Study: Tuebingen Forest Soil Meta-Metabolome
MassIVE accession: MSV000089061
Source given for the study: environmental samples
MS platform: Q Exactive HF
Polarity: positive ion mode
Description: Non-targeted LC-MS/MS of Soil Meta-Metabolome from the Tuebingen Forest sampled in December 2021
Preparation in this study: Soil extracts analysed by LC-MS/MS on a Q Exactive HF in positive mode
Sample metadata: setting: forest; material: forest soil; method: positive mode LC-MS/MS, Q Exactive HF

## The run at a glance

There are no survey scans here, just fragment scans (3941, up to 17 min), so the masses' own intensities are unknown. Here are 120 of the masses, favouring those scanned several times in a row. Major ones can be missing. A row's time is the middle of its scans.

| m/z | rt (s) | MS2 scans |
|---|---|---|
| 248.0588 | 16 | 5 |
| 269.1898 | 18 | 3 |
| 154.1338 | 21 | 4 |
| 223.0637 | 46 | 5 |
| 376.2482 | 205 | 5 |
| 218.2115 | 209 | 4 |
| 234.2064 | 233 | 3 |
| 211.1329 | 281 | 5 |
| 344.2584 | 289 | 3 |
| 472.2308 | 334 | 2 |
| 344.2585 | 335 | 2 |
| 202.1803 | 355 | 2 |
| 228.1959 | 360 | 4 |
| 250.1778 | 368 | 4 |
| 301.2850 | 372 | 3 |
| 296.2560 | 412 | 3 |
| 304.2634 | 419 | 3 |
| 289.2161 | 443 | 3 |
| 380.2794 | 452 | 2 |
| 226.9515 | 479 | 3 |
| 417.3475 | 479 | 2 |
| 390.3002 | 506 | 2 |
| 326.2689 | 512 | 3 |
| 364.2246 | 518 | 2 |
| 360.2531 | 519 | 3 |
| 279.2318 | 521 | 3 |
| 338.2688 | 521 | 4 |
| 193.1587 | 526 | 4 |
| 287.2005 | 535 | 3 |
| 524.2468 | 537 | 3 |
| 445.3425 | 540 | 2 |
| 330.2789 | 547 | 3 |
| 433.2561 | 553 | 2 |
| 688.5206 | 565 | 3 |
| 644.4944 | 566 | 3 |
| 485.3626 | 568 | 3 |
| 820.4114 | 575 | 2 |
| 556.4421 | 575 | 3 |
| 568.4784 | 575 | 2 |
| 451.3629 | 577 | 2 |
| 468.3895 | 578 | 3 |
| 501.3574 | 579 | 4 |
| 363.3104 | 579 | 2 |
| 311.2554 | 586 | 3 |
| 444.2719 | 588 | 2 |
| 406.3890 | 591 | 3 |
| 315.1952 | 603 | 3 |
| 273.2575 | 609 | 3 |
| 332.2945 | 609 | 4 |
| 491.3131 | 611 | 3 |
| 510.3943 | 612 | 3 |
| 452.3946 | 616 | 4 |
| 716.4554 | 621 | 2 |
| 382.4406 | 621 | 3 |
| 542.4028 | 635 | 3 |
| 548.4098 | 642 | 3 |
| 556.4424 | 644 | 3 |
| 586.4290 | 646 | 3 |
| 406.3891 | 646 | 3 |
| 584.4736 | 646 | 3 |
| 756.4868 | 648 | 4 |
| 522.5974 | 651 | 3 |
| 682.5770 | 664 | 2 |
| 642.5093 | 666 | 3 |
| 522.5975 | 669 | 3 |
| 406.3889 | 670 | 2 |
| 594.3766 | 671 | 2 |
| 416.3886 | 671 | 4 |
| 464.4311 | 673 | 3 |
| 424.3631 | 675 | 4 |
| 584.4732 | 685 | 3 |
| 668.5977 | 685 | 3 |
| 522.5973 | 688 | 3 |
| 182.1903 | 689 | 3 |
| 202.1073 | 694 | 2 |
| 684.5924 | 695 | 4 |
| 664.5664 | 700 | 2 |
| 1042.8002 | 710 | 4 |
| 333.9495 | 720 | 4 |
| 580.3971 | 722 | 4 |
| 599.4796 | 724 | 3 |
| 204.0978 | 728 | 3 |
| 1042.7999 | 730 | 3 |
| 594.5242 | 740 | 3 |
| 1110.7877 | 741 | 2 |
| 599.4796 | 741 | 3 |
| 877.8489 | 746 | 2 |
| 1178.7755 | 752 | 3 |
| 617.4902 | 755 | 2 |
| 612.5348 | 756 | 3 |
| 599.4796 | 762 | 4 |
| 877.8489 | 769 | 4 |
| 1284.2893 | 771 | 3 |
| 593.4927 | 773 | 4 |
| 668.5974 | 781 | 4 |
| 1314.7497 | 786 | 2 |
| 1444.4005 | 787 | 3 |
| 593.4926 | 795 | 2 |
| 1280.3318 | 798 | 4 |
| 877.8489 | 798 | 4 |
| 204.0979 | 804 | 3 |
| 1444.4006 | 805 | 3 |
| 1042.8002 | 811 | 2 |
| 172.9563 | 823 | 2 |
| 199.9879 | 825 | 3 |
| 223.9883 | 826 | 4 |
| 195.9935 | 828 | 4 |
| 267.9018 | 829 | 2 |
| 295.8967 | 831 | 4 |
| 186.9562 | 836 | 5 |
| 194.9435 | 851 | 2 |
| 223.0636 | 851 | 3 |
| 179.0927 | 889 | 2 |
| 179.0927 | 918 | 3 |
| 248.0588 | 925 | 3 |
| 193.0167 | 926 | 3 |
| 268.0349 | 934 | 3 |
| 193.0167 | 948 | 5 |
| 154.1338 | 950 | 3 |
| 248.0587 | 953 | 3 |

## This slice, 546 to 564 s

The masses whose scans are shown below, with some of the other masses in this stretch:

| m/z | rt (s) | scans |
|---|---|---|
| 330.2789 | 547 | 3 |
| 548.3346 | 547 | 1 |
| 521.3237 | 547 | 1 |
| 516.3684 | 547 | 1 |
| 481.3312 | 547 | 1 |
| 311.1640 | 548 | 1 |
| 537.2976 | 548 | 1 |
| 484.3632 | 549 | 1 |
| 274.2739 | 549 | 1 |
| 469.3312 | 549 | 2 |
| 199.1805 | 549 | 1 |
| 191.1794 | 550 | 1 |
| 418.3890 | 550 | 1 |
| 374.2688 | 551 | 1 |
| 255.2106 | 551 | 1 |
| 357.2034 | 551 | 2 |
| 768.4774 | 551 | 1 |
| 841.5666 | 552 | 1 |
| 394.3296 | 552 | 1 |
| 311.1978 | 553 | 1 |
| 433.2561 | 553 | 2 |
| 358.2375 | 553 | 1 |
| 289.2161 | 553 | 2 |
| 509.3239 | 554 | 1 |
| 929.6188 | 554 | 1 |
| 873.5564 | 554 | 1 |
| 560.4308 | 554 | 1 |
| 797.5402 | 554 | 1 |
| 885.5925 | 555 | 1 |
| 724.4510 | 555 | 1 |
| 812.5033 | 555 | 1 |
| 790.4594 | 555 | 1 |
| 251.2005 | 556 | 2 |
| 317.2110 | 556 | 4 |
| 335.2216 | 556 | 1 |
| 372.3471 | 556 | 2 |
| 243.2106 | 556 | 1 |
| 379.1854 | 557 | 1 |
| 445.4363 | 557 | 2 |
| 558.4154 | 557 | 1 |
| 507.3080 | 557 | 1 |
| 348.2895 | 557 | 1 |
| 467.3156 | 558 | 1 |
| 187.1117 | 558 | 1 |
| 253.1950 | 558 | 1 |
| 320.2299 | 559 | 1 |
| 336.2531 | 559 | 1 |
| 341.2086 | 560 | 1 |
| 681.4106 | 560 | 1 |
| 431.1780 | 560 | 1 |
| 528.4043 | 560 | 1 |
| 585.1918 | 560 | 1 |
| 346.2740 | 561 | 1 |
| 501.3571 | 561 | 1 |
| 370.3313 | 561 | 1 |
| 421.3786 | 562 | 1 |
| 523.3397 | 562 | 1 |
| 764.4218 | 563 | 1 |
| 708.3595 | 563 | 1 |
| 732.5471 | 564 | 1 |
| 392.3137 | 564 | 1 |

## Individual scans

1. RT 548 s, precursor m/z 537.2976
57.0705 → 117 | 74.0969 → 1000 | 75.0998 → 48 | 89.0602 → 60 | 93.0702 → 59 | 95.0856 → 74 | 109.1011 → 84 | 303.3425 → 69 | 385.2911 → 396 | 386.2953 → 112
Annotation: Ion formula probably C31H46KO5+. Another ion of the same compound would help confirm this. Much of the strong signal is not assigned to this ion.

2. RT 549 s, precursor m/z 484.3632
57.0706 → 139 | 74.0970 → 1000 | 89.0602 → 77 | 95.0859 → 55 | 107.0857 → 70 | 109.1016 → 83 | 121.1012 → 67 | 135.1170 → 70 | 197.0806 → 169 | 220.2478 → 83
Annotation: Ion formula probably C27H50NO6+. Estimated probability 0.59.

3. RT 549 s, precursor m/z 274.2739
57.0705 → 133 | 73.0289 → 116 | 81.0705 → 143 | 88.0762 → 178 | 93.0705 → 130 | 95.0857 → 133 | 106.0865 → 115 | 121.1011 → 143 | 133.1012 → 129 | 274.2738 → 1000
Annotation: The ion is C16H36NO2+. Estimated probability 1.00.

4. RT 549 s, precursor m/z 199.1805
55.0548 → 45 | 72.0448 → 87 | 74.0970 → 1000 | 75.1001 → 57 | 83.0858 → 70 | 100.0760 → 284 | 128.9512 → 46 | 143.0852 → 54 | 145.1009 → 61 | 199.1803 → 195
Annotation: Likely formula C11H22N2O ([M+H]+, ion C11H23N2O+). Estimated probability 0.93. Likely class: Organic carbonic acids and derivatives.
Ranked candidates for C11H22N2O [M+H]+: 3-cyclohexyl-1,1-diethylurea, CCN(CC)C(=O)NC1CCCCC1 (0.20) | other (0.80)

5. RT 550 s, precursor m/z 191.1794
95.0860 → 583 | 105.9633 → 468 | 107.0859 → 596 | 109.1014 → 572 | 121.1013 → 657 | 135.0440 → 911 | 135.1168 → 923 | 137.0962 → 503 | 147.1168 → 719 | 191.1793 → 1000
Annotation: The ion is C14H23+. Estimated probability 0.99.

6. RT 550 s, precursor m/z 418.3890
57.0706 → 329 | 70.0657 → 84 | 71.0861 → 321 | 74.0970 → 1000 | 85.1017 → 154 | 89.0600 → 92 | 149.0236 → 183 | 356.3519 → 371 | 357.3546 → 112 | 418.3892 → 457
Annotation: Ion formula probably C24H52NO4+. Estimated probability 0.52.

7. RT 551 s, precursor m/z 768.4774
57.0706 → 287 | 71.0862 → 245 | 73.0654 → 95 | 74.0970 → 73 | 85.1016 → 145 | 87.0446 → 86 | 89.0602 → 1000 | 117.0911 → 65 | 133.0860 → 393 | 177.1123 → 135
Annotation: Ion formula probably C34H74NO15S+. Estimated probability 0.58.
Ranked candidates for C34H70O15S [M+NH4]+: CCCCCCCCCCCCOCCOCCOCCOCCOCCOCCOCCOCCOCCOCCOCCOS(=O)(=O)O (0.49) | other (0.51)

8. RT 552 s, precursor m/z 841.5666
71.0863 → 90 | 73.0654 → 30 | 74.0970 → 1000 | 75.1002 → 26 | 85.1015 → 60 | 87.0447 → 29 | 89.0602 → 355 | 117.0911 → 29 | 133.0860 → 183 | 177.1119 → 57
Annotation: Low-mass fragments fit 133.0860 C6H13O3+, 89.0602 C4H9O2+, 85.1015 C6H13+.

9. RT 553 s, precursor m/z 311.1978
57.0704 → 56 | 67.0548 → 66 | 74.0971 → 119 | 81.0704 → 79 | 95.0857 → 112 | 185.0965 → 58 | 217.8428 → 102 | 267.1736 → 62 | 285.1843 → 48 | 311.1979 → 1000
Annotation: The ion is C19H28NaO2+. Another ion of the same compound would help confirm this. Estimated probability 0.98.

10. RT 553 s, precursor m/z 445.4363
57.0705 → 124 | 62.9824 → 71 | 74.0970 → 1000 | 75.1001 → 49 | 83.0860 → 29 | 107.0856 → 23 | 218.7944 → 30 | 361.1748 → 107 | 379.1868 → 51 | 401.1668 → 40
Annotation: Tentative formulas, best first: C26H57N2O3+ 0.43. Low-mass fragments fit 74.0970 C4H12N+.

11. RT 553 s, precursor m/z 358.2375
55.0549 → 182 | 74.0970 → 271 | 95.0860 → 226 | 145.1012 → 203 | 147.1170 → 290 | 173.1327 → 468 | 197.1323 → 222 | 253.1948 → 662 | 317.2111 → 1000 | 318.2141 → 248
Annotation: Ion formula probably C22H32NO3+. This scan alone may not settle the call. Estimated probability 0.84.

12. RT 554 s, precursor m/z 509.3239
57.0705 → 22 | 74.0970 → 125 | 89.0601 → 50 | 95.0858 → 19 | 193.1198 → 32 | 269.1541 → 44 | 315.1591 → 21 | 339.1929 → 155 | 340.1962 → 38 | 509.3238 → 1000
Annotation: Ion formula probably C30H46NaO5+. Possibly formed in the source. Estimated probability 0.61.

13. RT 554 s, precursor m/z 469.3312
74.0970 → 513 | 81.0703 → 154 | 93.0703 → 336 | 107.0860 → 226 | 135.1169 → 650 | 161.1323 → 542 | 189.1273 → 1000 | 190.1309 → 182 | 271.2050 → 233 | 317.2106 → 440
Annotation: Likely formula C30H44O4 ([M+H]+, ion C30H45O4+). Estimated probability 0.80.

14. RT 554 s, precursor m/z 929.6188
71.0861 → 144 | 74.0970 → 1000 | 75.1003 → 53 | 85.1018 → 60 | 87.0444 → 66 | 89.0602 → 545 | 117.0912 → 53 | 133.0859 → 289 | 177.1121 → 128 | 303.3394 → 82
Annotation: Low-mass fragments fit 133.0859 C6H13O3+, 117.0912 C6H13O2+, 89.0602 C4H9O2+, 87.0444 C4H7O2+.

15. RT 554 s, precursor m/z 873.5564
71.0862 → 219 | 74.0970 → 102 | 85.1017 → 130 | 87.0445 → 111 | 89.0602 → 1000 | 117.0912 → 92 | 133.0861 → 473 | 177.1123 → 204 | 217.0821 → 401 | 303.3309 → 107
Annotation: Low-mass fragments fit 133.0861 C6H13O3+, 117.0912 C6H13O2+, 89.0602 C4H9O2+, 87.0445 C4H7O2+, 85.1017 C6H13+.

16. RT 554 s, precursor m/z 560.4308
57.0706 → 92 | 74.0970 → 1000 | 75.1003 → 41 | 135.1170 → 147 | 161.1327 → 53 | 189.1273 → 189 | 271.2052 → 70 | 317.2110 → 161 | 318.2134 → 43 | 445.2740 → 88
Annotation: Ion formula probably C34H58NO5+. Estimated probability 0.51.

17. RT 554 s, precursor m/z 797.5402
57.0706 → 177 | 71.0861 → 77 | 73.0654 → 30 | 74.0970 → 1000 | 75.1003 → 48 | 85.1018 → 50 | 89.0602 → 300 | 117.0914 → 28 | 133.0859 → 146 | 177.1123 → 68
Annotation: Low-mass fragments fit 133.0859 C6H13O3+, 89.0602 C4H9O2+.

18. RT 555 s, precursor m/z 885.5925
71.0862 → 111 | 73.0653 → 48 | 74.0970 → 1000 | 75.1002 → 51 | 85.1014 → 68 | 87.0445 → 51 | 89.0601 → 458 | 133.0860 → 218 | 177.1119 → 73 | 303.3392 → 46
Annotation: Low-mass fragments fit 133.0860 C6H13O3+, 89.0601 C4H9O2+, 87.0445 C4H7O2+, 85.1014 C6H13+.

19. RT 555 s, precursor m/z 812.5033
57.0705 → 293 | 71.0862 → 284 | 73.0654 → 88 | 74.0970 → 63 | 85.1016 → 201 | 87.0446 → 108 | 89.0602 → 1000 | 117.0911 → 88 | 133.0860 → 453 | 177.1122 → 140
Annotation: Tentatively CCCCCCCCCCCCOCCOCCOCCOCCOCCOCCOCCOCCOCCOCCOCCOCCOS(=O)(=O)O or a related isomer (C36H74O16S, [M+NH4]+). Estimated probability 0.53.

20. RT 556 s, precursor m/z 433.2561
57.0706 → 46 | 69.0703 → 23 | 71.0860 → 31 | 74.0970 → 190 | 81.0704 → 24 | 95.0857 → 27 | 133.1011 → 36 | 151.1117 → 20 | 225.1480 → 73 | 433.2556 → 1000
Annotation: Low-mass fragments fit 133.1011 C10H13+, 95.0857 C7H11+, 81.0704 C6H9+, 74.0970 C4H12N+, 71.0860 C5H11+.

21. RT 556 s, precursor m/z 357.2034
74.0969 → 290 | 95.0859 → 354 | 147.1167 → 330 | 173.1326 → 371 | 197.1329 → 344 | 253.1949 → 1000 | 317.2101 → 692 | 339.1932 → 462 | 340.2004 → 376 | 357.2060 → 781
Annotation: Likely formula C20H30O4 ([M+Na]+, ion C20H30NaO4+). Estimated probability 0.86.

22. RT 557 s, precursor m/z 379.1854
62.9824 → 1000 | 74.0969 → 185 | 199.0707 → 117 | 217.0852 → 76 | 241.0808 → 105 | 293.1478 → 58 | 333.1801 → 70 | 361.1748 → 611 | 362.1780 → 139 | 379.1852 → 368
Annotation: Precursor loses H2O to 361.1748. Low-mass fragments fit 74.0969 C4H12N+.

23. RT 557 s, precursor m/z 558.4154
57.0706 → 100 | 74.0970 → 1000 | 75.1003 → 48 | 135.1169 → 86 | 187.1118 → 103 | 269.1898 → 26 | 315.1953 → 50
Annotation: Ion formula probably C34H56NO5+. Estimated probability 0.51.

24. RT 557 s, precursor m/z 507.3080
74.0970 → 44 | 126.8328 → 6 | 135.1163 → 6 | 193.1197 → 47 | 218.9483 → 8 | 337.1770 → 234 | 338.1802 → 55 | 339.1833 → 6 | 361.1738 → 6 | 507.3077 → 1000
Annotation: Ion formula probably C30H44NaO5+. Estimated probability 0.60.

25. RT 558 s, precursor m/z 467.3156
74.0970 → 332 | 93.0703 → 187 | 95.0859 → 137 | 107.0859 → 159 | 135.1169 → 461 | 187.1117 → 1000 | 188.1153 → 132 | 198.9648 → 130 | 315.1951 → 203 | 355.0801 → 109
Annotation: Ion formula probably C30H43O4+. This scan alone may not settle the call. Estimated probability 0.82.

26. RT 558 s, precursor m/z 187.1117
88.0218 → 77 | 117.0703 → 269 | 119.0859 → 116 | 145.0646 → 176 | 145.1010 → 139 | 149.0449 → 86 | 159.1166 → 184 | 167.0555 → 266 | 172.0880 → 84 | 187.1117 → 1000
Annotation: Ion formula probably C13H15O+. Estimated probability 0.78.

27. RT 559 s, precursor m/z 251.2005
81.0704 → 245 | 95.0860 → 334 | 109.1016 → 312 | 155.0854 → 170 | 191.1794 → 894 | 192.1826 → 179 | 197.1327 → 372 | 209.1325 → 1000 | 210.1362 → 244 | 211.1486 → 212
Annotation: Likely formula C16H26O2 ([M+H]+, ion C16H27O2+). Estimated probability 0.73.
Ranked candidates for C16H26O2 [M+H]+: Sclareolide, CC1(C)CCCC2(C)C1CCC1(C)OC(=O)CC12 (0.12) | CC1CCC2C(C)(C)CCCC23OC(=O)CC13C (0.07) | CC1CCC2C(C)(C)CCCC23CC(=O)OC13C (0.05) | CC1CC2C(C)(C)CCCC2(C)C2CC(=O)OC12 (0.04) | other (0.72)

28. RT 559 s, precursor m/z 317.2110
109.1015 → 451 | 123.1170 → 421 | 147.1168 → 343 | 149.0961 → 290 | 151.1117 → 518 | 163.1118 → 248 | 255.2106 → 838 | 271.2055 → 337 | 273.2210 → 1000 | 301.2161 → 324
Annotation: Ion formula probably C20H29O3+. Estimated probability 0.80.

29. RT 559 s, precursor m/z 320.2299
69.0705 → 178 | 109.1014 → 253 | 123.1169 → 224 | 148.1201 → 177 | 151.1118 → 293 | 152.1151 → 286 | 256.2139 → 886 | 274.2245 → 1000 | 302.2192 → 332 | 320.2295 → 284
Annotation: The ion is C20H31O3+. The selected precursor is its M+1 isotope peak.

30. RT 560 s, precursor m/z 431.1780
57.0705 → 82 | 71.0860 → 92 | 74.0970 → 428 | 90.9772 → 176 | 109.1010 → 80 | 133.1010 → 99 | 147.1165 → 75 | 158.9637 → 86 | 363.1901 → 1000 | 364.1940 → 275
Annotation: Tentative formulas, best first: C26H27N2O2S+ 0.10. Low-mass fragments fit 133.1010 C10H13+, 109.1010 C8H13+, 74.0970 C4H12N+, 71.0860 C5H11+.

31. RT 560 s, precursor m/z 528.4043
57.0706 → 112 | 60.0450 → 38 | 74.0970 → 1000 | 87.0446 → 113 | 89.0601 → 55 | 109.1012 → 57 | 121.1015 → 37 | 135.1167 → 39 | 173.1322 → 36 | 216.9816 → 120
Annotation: The ion is C33H54NO4+. Estimated probability 0.99.

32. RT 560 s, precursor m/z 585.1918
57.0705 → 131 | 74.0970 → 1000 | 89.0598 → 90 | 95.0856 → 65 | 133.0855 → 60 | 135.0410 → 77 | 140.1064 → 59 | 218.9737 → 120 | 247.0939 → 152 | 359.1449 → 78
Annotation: Low-mass fragments fit 95.0856 C7H11+, 89.0598 C4H9O2+.

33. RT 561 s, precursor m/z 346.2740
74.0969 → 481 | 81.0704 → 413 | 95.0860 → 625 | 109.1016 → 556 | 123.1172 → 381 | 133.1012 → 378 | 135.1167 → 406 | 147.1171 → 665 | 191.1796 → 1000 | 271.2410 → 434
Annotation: Ion formula probably C22H36NO2+. Estimated probability 0.79.

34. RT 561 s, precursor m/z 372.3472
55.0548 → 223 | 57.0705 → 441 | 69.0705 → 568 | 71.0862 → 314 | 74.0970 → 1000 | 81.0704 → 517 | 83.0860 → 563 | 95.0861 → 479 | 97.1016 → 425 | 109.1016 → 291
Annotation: The ion is C22H46NO3+. Estimated probability 0.99.

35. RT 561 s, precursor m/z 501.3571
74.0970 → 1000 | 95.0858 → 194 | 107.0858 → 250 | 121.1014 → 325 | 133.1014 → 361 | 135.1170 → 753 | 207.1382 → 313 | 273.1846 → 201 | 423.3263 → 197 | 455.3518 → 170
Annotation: The ion is C31H49O5+. Estimated probability 1.00.

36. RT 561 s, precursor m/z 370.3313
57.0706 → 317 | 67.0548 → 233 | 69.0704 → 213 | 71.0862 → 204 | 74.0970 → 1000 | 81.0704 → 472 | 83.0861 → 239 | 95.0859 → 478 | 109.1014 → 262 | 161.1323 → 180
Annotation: Likely formula C22H43NO3 ([M+H]+, ion C22H44NO3+). Estimated probability 0.77.

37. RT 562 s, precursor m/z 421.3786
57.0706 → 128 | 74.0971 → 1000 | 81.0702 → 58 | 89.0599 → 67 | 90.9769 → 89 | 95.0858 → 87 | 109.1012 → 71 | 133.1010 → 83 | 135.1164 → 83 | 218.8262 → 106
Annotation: Low-mass fragments fit 133.1010 C10H13+, 109.1012 C8H13+, 95.0858 C7H11+, 89.0599 C4H9O2+, 81.0702 C6H9+.

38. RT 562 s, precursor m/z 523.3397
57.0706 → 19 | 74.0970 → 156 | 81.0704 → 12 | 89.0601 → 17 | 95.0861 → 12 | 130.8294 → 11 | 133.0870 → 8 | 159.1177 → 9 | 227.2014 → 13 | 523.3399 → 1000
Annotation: The ion is C31H48NaO5+. Another ion of the same compound would help confirm this.

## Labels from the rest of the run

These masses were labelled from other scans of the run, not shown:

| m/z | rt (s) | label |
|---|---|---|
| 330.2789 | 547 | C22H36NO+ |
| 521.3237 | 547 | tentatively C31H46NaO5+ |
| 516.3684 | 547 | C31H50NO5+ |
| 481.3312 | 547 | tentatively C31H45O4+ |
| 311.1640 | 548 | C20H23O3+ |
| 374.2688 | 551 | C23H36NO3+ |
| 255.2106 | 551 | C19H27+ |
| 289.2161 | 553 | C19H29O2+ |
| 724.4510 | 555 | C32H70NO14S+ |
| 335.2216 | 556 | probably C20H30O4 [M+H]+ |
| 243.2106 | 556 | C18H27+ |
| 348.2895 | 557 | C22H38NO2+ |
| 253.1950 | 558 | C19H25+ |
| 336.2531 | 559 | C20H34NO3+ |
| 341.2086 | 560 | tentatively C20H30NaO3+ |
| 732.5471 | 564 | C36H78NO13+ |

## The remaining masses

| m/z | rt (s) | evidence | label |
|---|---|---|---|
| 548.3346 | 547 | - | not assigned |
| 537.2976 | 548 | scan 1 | tentatively C31H46KO5+ (the spectrum may be mixed) |
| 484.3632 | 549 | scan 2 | tentatively C27H50NO6+ |
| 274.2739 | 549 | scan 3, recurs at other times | C16H36NO2+ (perhaps background, or a peak's tail) |
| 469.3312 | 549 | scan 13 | probably C30H44O4 [M+H]+ |
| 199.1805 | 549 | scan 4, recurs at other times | probably C11H22N2O [M+H]+ (perhaps background, or a peak's tail) |
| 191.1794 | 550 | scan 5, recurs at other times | C14H23+ (perhaps background, or a peak's tail) |
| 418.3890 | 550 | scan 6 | tentatively C24H52NO4+ |
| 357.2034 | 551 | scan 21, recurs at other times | probably C20H30O4 [M+Na]+ (perhaps background, or a peak's tail) |
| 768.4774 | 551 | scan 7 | tentatively C34H74NO15S+ |
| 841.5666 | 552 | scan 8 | not assigned |
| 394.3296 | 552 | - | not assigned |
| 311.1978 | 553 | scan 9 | probably C19H28NaO2+ |
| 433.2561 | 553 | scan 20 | not assigned |
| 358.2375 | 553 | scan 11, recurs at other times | tentatively C22H32NO3+ (perhaps background, or a peak's tail) |
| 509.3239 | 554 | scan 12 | tentatively C30H46NaO5+ |
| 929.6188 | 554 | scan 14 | not assigned |
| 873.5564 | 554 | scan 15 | not assigned |
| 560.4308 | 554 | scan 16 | tentatively C34H58NO5+ |
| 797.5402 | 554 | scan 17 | not assigned |
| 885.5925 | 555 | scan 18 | not assigned |
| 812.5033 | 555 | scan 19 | tentatively CCCCCCCCCCCCOCCOCCOCCOCCOCCOCCOCCOCCOCCOCCOCCOCCOS(=O)(=O)O or an isomer, C36H74O16S [M+NH4]+, usually a lab contaminant |
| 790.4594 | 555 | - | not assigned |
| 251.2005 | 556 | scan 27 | probably C16H26O2 [M+H]+ |
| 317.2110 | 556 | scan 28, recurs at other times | tentatively C20H29O3+ (perhaps background, or a peak's tail) |
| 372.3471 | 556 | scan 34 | C22H46NO3+ |
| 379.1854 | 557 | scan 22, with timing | probably [M+2Na-H]+ of the molecule that gives 335.2216 (C20H30O4) |
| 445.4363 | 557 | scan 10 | not assigned |
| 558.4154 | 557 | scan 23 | tentatively C34H56NO5+ |
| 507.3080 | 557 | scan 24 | tentatively C30H44NaO5+ |
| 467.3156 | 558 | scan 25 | tentatively C30H43O4+ |
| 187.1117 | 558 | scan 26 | tentatively C13H15O+ |
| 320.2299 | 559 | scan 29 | perhaps an isotope peak of C20H31O3+ |
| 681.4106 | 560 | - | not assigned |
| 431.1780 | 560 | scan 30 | not assigned |
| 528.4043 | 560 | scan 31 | C33H54NO4+ |
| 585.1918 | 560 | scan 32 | not assigned |
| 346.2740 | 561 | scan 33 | tentatively C22H36NO2+ |
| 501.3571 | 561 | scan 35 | C31H49O5+ |
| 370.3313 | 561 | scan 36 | probably C22H43NO3 [M+H]+ |
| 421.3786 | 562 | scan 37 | not assigned |
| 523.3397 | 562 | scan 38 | probably C31H48NaO5+ |
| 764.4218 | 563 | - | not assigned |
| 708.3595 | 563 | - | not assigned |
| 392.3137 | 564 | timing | probably [M+Na]+ of the molecule that gives 370.3313 (C22H43NO3) |

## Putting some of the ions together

- At 556 s, 2 masses probably come from one molecule, C20H30O4: 335.2216 [M+H]+ and 379.1854 [M+2Na-H]+.
- At 561 s, 2 masses probably come from one molecule, C22H43NO3: 370.3313 [M+H]+ and 392.3137 [M+Na]+.